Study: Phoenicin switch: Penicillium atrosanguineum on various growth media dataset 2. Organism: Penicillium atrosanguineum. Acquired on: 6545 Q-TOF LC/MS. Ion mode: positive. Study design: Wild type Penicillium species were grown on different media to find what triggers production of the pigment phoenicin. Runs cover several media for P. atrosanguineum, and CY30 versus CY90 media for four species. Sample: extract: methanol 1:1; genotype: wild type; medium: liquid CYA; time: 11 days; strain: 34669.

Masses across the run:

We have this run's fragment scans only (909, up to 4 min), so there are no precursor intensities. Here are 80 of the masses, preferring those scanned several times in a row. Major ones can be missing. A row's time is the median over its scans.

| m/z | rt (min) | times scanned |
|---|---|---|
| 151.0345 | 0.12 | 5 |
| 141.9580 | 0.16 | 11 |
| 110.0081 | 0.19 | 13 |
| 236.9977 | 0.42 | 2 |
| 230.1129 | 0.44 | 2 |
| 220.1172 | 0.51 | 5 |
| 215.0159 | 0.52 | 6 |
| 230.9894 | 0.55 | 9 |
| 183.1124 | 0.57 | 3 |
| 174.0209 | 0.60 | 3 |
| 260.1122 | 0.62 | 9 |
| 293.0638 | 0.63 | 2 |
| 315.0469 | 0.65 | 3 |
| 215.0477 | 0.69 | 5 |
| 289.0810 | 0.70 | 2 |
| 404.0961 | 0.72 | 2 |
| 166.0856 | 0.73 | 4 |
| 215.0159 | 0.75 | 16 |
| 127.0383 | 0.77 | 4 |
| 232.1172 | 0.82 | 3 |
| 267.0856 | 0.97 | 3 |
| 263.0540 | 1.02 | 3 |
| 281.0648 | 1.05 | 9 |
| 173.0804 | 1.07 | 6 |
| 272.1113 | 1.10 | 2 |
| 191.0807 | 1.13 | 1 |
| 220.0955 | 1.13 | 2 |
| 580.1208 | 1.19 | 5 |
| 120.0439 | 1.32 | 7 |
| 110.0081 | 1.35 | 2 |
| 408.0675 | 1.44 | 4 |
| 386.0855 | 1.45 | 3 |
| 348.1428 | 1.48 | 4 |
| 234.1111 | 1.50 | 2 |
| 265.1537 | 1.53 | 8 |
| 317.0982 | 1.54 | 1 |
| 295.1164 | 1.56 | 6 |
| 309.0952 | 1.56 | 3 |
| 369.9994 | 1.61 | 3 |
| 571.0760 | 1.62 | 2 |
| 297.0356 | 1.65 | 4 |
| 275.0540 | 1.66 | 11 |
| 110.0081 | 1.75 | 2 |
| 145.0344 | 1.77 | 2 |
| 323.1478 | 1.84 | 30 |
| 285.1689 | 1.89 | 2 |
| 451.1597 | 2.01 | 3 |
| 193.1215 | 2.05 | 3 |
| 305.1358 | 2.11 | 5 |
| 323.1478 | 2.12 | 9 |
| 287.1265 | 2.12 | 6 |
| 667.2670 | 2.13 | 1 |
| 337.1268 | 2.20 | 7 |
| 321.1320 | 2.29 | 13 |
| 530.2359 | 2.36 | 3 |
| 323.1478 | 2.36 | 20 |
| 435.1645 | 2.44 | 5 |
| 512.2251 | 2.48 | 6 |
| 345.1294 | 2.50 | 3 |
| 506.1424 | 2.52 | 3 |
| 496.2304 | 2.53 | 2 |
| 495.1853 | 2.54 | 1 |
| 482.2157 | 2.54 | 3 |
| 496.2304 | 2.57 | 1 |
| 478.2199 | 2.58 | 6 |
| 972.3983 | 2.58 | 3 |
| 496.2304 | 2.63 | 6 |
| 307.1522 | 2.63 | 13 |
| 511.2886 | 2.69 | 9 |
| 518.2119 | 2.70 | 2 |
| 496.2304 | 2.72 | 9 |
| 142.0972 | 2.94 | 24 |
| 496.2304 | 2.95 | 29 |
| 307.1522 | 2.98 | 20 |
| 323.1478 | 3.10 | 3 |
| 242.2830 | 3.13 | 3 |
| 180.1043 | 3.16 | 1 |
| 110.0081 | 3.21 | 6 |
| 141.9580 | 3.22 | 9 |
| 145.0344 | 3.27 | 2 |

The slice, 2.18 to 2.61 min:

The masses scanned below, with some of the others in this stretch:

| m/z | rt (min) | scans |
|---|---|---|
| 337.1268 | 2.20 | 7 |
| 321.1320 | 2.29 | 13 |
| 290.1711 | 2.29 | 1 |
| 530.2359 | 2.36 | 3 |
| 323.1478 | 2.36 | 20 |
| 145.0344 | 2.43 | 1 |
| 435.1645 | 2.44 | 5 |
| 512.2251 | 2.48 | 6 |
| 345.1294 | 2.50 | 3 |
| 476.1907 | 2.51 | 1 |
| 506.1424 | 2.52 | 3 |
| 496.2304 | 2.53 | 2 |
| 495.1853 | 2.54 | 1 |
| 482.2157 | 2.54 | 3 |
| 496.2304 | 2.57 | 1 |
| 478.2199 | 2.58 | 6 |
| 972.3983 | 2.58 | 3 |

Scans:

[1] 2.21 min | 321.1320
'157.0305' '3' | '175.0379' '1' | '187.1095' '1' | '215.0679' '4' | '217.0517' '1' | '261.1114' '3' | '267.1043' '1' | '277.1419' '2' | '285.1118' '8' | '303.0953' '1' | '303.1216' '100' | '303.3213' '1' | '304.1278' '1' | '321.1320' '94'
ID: Likely formula C17H20O6 ([M+H]+, ion C17H21O6+).
Possible structures for C17H20O6 [M+H]+ (probability): CC(CO)C1CCC2=Cc3c(cc(CC(=O)O)oc3=O)OC2C1: 21%; mycophenolic acid, COc1c(C)c2c(c(O)c1CC=C(C)CCC(=O)O)C(=O)OC2: 20%; CC(=CCc1c(O)c2c(c(C)c1CO)COC2=O)CCC(=O)O: 7%; not listed: 52%
Peak formulas, by exact mass: 285.1118 C17H17O4+ loss of 2 H2O; 303.1216 C17H19O5+ loss of H2O; 321.1320 precursor

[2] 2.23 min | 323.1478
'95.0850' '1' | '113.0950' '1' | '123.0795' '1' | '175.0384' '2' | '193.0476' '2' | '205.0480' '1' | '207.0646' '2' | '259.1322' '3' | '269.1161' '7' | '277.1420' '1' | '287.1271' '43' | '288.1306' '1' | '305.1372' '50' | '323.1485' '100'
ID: Likely formula C17H22O6 ([M+H]+, ion C17H23O6+).
Peak formulas, by exact mass: 175.0384 C10H7O3+; 193.0476 C10H9O4+; 259.1322 C16H19O3+ loss of CH2O2 + H2O; 269.1161 C17H17O3+ loss of 3 H2O; 287.1271 C17H19O4+ loss of 2 H2O; 305.1372 C17H21O5+ loss of H2O; 323.1485 precursor

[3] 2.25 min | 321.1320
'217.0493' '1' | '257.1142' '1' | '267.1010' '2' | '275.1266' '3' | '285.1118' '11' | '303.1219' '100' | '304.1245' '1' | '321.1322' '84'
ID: Likely formula C17H20O6 ([M+H]+, ion C17H21O6+).
Possible structures for C17H20O6 [M+H]+ (probability): CC(CO)C1CCC2=Cc3c(cc(CC(=O)O)oc3=O)OC2C1: 21%; mycophenolic acid, COc1c(C)c2c(c(O)c1CC=C(C)CCC(=O)O)C(=O)OC2: 20%; CC(=CCc1c(O)c2c(c(C)c1CO)COC2=O)CCC(=O)O: 7%; not listed: 52%
Peak formulas, by exact mass: 285.1118 C17H17O4+ loss of 2 H2O; 303.1219 C17H19O5+ loss of H2O; 321.1322 precursor

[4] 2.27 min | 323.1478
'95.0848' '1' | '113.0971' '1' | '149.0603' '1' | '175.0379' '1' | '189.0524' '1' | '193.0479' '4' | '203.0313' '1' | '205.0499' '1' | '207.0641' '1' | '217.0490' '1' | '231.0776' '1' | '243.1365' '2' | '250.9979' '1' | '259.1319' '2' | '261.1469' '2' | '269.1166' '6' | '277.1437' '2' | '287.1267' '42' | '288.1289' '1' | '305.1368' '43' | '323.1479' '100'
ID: Likely formula C17H22O6 ([M+H]+, ion C17H23O6+).
Peak formulas, by exact mass: 193.0479 C10H9O4+; 259.1319 C16H19O3+ loss of CH2O2 + H2O; 269.1166 C17H17O3+ loss of 3 H2O; 287.1267 C17H19O4+ loss of 2 H2O; 305.1368 C17H21O5+ loss of H2O; 323.1479 precursor

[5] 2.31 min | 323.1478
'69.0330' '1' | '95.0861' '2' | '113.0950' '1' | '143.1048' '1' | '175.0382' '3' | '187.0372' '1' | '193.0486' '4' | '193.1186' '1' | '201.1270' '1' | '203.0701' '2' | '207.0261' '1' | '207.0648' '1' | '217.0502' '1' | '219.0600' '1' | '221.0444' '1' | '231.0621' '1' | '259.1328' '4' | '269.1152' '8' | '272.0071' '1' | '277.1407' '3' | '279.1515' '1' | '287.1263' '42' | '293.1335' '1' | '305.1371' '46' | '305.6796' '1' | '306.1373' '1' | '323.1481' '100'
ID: Likely formula C17H22O6 ([M+H]+, ion C17H23O6+).
Peak formulas, by exact mass: 95.0861 C7H11+; 175.0382 C10H7O3+; 193.0486 C10H9O4+; 259.1328 C16H19O3+ loss of CH2O2 + H2O; 269.1152 C17H17O3+ loss of 3 H2O; 277.1407 C16H21O4+ loss of CH2O2; 287.1263 C17H19O4+ loss of 2 H2O; 305.1371 C17H21O5+ loss of H2O; 323.1481 precursor

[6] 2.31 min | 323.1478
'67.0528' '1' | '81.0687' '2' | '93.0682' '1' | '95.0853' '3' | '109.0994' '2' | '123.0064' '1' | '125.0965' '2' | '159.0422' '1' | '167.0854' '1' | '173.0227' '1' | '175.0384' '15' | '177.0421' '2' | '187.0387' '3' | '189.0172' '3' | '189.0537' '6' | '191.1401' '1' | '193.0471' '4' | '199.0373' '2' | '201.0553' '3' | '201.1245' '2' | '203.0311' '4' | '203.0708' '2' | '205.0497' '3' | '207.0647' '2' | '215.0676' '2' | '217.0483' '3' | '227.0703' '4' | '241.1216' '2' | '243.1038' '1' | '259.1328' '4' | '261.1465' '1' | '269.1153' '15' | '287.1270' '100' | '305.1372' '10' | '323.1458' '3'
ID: Likely formula C17H22O6 ([M+H]+, ion C17H23O6+).
Peak formulas, by exact mass: 175.0384 C10H7O3+; 189.0537 C11H9O3+; 193.0471 C10H9O4+; 259.1328 C16H19O3+ loss of CH2O2 + H2O; 269.1153 C17H17O3+ loss of 3 H2O; 287.1270 C17H19O4+ loss of 2 H2O; 305.1372 C17H21O5+ loss of H2O; 323.1458 precursor

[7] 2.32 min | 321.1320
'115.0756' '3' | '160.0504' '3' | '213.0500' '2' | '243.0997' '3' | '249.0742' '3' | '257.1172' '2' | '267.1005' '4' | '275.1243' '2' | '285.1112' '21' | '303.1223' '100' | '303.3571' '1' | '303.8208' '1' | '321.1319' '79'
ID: Likely formula C17H20O6 ([M+H]+, ion C17H21O6+).
Possible structures for C17H20O6 [M+H]+ (probability): CC(CO)C1CCC2=Cc3c(cc(CC(=O)O)oc3=O)OC2C1: 21%; mycophenolic acid, COc1c(C)c2c(c(O)c1CC=C(C)CCC(=O)O)C(=O)OC2: 20%; CC(=CCc1c(O)c2c(c(C)c1CO)COC2=O)CCC(=O)O: 7%; not listed: 52%
Peak formulas, by exact mass: 285.1112 C17H17O4+ loss of 2 H2O; 303.1223 C17H19O5+ loss of H2O; 321.1319 precursor

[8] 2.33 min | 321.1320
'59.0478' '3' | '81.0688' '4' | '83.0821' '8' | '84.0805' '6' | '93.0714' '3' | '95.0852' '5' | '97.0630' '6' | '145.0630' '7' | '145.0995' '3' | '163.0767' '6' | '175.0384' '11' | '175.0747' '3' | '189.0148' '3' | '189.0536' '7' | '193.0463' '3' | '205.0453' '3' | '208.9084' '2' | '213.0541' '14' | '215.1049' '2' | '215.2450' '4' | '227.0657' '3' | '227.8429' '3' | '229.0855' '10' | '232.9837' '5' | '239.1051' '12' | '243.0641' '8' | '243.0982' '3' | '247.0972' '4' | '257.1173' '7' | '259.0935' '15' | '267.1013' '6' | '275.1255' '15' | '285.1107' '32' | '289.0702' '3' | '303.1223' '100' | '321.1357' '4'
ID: Likely formula C17H20O6 ([M+H]+, ion C17H21O6+).
Possible structures for C17H20O6 [M+H]+ (probability): mycophenolic acid, COc1c(C)c2c(c(O)c1CC=C(C)CCC(=O)O)C(=O)OC2: 27%; CC(=CCc1c(O)c2c(c(C)c1CO)COC2=O)CCC(=O)O: 4%; not listed: 69%
Peak formulas, by exact mass: 81.0688 C6H9+; 95.0852 C7H11+; 97.0630 C6H9O+; 145.0630 C10H9O+; 163.0767 C10H11O2+; 175.0384 C10H7O3+; 189.0536 C11H9O3+; 229.0855 C14H13O3+ loss of C3H8O3; 239.1051 C16H15O2+; 243.0641 C14H11O4+; 247.0972 C14H15O4+ loss of C3H6O2; 257.1173 C16H17O3+ loss of CH2O2 + H2O; 259.0935 C15H15O4+ loss of C2H6O2; 267.1013 C17H15O3+ loss of 3 H2O; 275.1255 C16H19O4+ loss of CH2O2; 285.1107 C17H17O4+ loss of 2 H2O; 303.1223 C17H19O5+ loss of H2O; 321.1357 precursor

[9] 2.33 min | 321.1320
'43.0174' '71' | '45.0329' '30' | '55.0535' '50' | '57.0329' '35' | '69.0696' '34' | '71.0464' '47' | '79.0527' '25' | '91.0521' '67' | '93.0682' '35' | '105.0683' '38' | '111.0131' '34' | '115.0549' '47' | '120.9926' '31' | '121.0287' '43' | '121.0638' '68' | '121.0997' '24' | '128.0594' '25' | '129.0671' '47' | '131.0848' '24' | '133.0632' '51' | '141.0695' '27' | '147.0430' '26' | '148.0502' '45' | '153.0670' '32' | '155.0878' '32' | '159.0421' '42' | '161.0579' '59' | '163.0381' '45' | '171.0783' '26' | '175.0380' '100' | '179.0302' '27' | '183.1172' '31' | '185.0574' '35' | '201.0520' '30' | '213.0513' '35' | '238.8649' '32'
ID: Tentative composition C17H21O6+.
Peak formulas, by exact mass: 43.0174 C2H3O+; 45.0329 C2H5O+; 55.0535 C4H7+; 57.0329 C3H5O+; 69.0696 C5H9+; 79.0527 C6H7+; 91.0521 C7H7+; 93.0682 C7H9+; 105.0683 C8H9+; 115.0549 C9H7+; 121.0287 C7H5O2+; 121.0638 C8H9O+; 121.0997 C9H13+; 131.0848 C10H11+; 133.0632 C9H9O+; 141.0695 C11H9+; 147.0430 C9H7O2+; 159.0421 C10H7O2+; 161.0579 C10H9O2+; 163.0381 C9H7O3+; 171.0783 C12H11O+; 175.0380 C10H7O3+; 183.1172 C14H15+; 185.0574 C12H9O2+; 201.0520 C12H9O3+

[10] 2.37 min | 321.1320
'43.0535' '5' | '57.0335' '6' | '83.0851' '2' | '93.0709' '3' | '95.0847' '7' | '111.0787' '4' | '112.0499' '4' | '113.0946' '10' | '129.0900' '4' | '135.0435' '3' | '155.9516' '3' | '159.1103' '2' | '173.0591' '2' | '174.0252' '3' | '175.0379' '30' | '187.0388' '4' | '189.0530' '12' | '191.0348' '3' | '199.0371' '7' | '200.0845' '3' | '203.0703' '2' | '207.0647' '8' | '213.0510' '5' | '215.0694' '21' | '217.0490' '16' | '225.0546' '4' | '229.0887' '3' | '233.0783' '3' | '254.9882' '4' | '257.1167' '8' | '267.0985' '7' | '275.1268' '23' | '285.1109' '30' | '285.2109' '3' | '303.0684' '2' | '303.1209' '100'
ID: Likely formula C17H20O6 ([M+H]+, ion C17H21O6+).
Peak formulas, by exact mass: 43.0535 C3H7+; 57.0335 C3H5O+; 95.0847 C7H11+; 111.0787 C7H11O+; 113.0946 C7H13O+; 129.0900 C7H13O2+; 175.0379 C10H7O3+; 189.0530 C11H9O3+; 207.0647 C11H11O4+; 215.0694 C13H11O3+; 217.0490 C12H9O4+; 257.1167 C16H17O3+ loss of CH2O2 + H2O; 267.0985 C17H15O3+ loss of 3 H2O; 275.1268 C16H19O4+ loss of CH2O2; 285.1109 C17H17O4+ loss of 2 H2O; 303.1209 C17H19O5+ loss of H2O

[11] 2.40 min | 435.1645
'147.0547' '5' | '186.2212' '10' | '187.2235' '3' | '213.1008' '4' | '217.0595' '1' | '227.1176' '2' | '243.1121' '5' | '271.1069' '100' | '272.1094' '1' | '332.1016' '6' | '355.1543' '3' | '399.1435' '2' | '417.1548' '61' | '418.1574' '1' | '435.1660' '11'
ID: C23H22N4O5, seen as [M+H]+. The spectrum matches Tryptoquivaline Q, CC1(C)NC2N(C1=O)c1ccccc1C2(O)CC(C(=O)O)n1cnc2ccccc2c1=O (MSI level 2). Compound class: Diazanaphthalenes.
Peak formulas, by exact mass: 147.0547 C8H7N2O+ (*n1cnc2ccccc2c1=O); 213.1008 C13H13N2O+; 217.0595 C11H9N2O3+ (*CC(C(=O)O)n1cnc2ccccc2c1=O); 227.1176 C14H15N2O+; 243.1121 C14H15N2O2+; 271.1069 C15H15N2O3+; 332.1016 C19H14N3O3+; 399.1435 C23H19N4O3+ loss of 2 H2O; 417.1548 C23H21N4O4+ loss of H2O; 435.1660 precursor

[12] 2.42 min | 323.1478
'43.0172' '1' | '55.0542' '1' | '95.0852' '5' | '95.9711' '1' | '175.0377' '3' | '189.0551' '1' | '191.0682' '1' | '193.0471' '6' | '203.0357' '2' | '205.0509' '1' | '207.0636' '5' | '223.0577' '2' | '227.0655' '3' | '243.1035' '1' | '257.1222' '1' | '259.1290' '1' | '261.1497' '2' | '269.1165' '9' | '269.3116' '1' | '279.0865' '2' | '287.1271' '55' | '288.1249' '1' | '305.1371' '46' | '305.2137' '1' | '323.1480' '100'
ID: Tentative composition C17H23O6+.
Peak formulas, by exact mass: 95.0852 C7H11+; 175.0377 C10H7O3+; 193.0471 C10H9O4+; 207.0636 C11H11O4+; 269.1165 C17H17O3+ loss of 3 H2O; 287.1271 C17H19O4+ loss of 2 H2O; 305.1371 C17H21O5+ loss of H2O; 323.1480 precursor

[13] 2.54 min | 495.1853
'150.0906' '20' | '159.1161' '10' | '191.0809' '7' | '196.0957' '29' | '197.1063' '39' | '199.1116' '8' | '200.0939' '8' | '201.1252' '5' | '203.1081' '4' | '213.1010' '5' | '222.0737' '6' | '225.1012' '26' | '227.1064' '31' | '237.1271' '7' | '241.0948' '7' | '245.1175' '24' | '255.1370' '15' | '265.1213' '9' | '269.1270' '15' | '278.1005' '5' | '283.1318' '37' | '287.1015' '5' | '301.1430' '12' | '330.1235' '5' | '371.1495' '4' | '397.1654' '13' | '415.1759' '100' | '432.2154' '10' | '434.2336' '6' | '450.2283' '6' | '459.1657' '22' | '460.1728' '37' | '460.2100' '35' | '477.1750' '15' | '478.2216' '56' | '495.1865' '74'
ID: Likely formula C25H26N4O7 ([M+H]+, ion C25H27N4O7+).
Peak formulas, by exact mass: 150.0906 C9H12NO+; 159.1161 C12H15+; 191.0809 C10H11N2O2+; 196.0957 C10H14NO3+; 197.1063 C13H13N2+; 213.1010 C13H13N2O+; 225.1012 C14H13N2O+; 227.1064 C15H15O2+; 237.1271 C17H17O+; 245.1175 C15H17O3+; 255.1370 C17H19O2+; 265.1213 C18H17O2+; 269.1270 C16H17N2O2+; 283.1318 C18H19O3+; 287.1015 C15H15N2O4+; 330.1235 C20H16N3O2+; 459.1657 C25H23N4O5+ loss of 2 H2O; 477.1750 C25H25N4O6+ loss of H2O; 495.1865 precursor

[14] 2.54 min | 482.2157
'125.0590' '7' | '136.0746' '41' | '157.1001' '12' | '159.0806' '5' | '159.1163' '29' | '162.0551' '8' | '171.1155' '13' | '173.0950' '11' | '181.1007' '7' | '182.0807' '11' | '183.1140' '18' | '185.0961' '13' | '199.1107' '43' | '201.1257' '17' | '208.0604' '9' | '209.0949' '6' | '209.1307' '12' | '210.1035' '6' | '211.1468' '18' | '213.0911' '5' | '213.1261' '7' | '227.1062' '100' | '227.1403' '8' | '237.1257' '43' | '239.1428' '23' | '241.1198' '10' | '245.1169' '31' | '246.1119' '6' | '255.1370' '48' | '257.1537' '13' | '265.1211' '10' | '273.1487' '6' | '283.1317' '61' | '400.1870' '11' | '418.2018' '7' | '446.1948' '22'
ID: Likely formula C27H31NO7 ([M+H]+, ion C27H32NO7+). This scan alone may not settle the call.
Peak formulas, by exact mass: 125.0590 C7H9O2+; 136.0746 C8H10NO+; 157.1001 C12H13+; 159.0806 C11H11O+; 159.1163 C12H15+; 162.0551 C9H8NO2+; 171.1155 C13H15+; 173.0950 C12H13O+; 181.1007 C14H13+; 182.0807 C9H12NO3+; 185.0961 C13H13O+; 199.1107 C14H15O+; 201.1257 C14H17O+; 208.0604 C10H10NO4+; 209.0949 C15H13O+; 209.1307 C16H17+; 211.1468 C16H19+; 213.0911 C14H13O2+; 213.1261 C15H17O+; 227.1062 C15H15O2+; 227.1403 C16H19O+; 237.1257 C17H17O+; 239.1428 C17H19O+; 241.1198 C16H17O2+; 245.1169 C15H17O3+; 246.1119 C14H16NO3+; 255.1370 C17H19O2+; 257.1537 C17H21O2+; 265.1211 C18H17O2+; 273.1487 C17H21O3+; 283.1317 C18H19O3+; 418.2018 C26H28NO4+ loss of CH2O2 + H2O; 446.1948 C27H28NO5+ loss of 2 H2O

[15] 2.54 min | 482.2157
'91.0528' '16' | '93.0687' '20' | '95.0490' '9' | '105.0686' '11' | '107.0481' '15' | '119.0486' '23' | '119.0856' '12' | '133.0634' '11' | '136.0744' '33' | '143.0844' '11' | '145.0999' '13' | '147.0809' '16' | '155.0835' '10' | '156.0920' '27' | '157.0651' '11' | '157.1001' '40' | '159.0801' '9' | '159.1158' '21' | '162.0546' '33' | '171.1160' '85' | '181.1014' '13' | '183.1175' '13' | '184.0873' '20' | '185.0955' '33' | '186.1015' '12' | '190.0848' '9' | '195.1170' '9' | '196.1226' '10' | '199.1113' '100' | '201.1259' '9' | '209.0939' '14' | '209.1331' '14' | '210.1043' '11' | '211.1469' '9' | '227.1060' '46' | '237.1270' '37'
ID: Composition C27H32NO7+; not identified further.
Peak formulas, by exact mass: 91.0528 C7H7+; 93.0687 C7H9+; 95.0490 C6H7O+; 105.0686 C8H9+; 107.0481 C7H7O+; 119.0486 C8H7O+; 119.0856 C9H11+; 133.0634 C9H9O+; 136.0744 C8H10NO+; 143.0844 C11H11+; 145.0999 C11H13+; 147.0809 C10H11O+; 155.0835 C12H11+; 157.0651 C11H9O+; 157.1001 C12H13+; 159.0801 C11H11O+; 159.1158 C12H15+; 162.0546 C9H8NO2+; 171.1160 C13H15+; 181.1014 C14H13+; 183.1175 C14H15+; 185.0955 C13H13O+; 190.0848 C11H12NO2+; 195.1170 C15H15+; 199.1113 C14H15O+; 201.1259 C14H17O+; 209.0939 C15H13O+; 209.1331 C16H17+; 211.1469 C16H19+; 227.1060 C15H15O2+; 237.1270 C17H17O+

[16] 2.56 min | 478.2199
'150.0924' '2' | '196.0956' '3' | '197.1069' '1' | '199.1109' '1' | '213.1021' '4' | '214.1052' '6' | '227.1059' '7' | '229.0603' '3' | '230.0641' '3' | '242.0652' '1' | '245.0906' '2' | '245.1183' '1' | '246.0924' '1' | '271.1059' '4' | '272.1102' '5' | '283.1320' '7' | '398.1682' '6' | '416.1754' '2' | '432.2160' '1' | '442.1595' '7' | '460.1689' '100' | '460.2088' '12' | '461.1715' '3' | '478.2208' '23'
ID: Tentative composition C28H32NO6+. This scan alone may not settle the call. Some main peaks are unassigned, so the spectrum may be mixed.

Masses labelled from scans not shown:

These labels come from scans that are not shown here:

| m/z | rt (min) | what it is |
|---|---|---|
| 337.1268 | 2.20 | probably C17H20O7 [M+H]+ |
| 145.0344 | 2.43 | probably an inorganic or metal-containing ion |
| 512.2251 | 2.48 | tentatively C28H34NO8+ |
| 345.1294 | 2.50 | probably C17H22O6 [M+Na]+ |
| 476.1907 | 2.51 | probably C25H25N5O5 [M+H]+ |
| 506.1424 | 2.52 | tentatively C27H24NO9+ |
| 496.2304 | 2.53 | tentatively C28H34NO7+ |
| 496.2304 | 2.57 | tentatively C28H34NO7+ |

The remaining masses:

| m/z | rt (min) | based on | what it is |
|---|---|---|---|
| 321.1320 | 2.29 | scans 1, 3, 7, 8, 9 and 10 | probably C17H20O6 [M+H]+ |
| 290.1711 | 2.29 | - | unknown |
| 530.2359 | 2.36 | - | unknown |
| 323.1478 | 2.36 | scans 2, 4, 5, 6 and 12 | probably C17H22O6 [M+H]+ |
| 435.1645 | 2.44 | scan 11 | putatively Tryptoquivaline Q, C23H22N4O5 [M+H]+ |
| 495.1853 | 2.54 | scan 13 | probably C25H26N4O7 [M+H]+ |
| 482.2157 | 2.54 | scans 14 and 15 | probably C27H31NO7 [M+H]+ |
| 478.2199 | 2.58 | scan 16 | tentatively C28H32NO6+ (the spectrum may be mixed) |
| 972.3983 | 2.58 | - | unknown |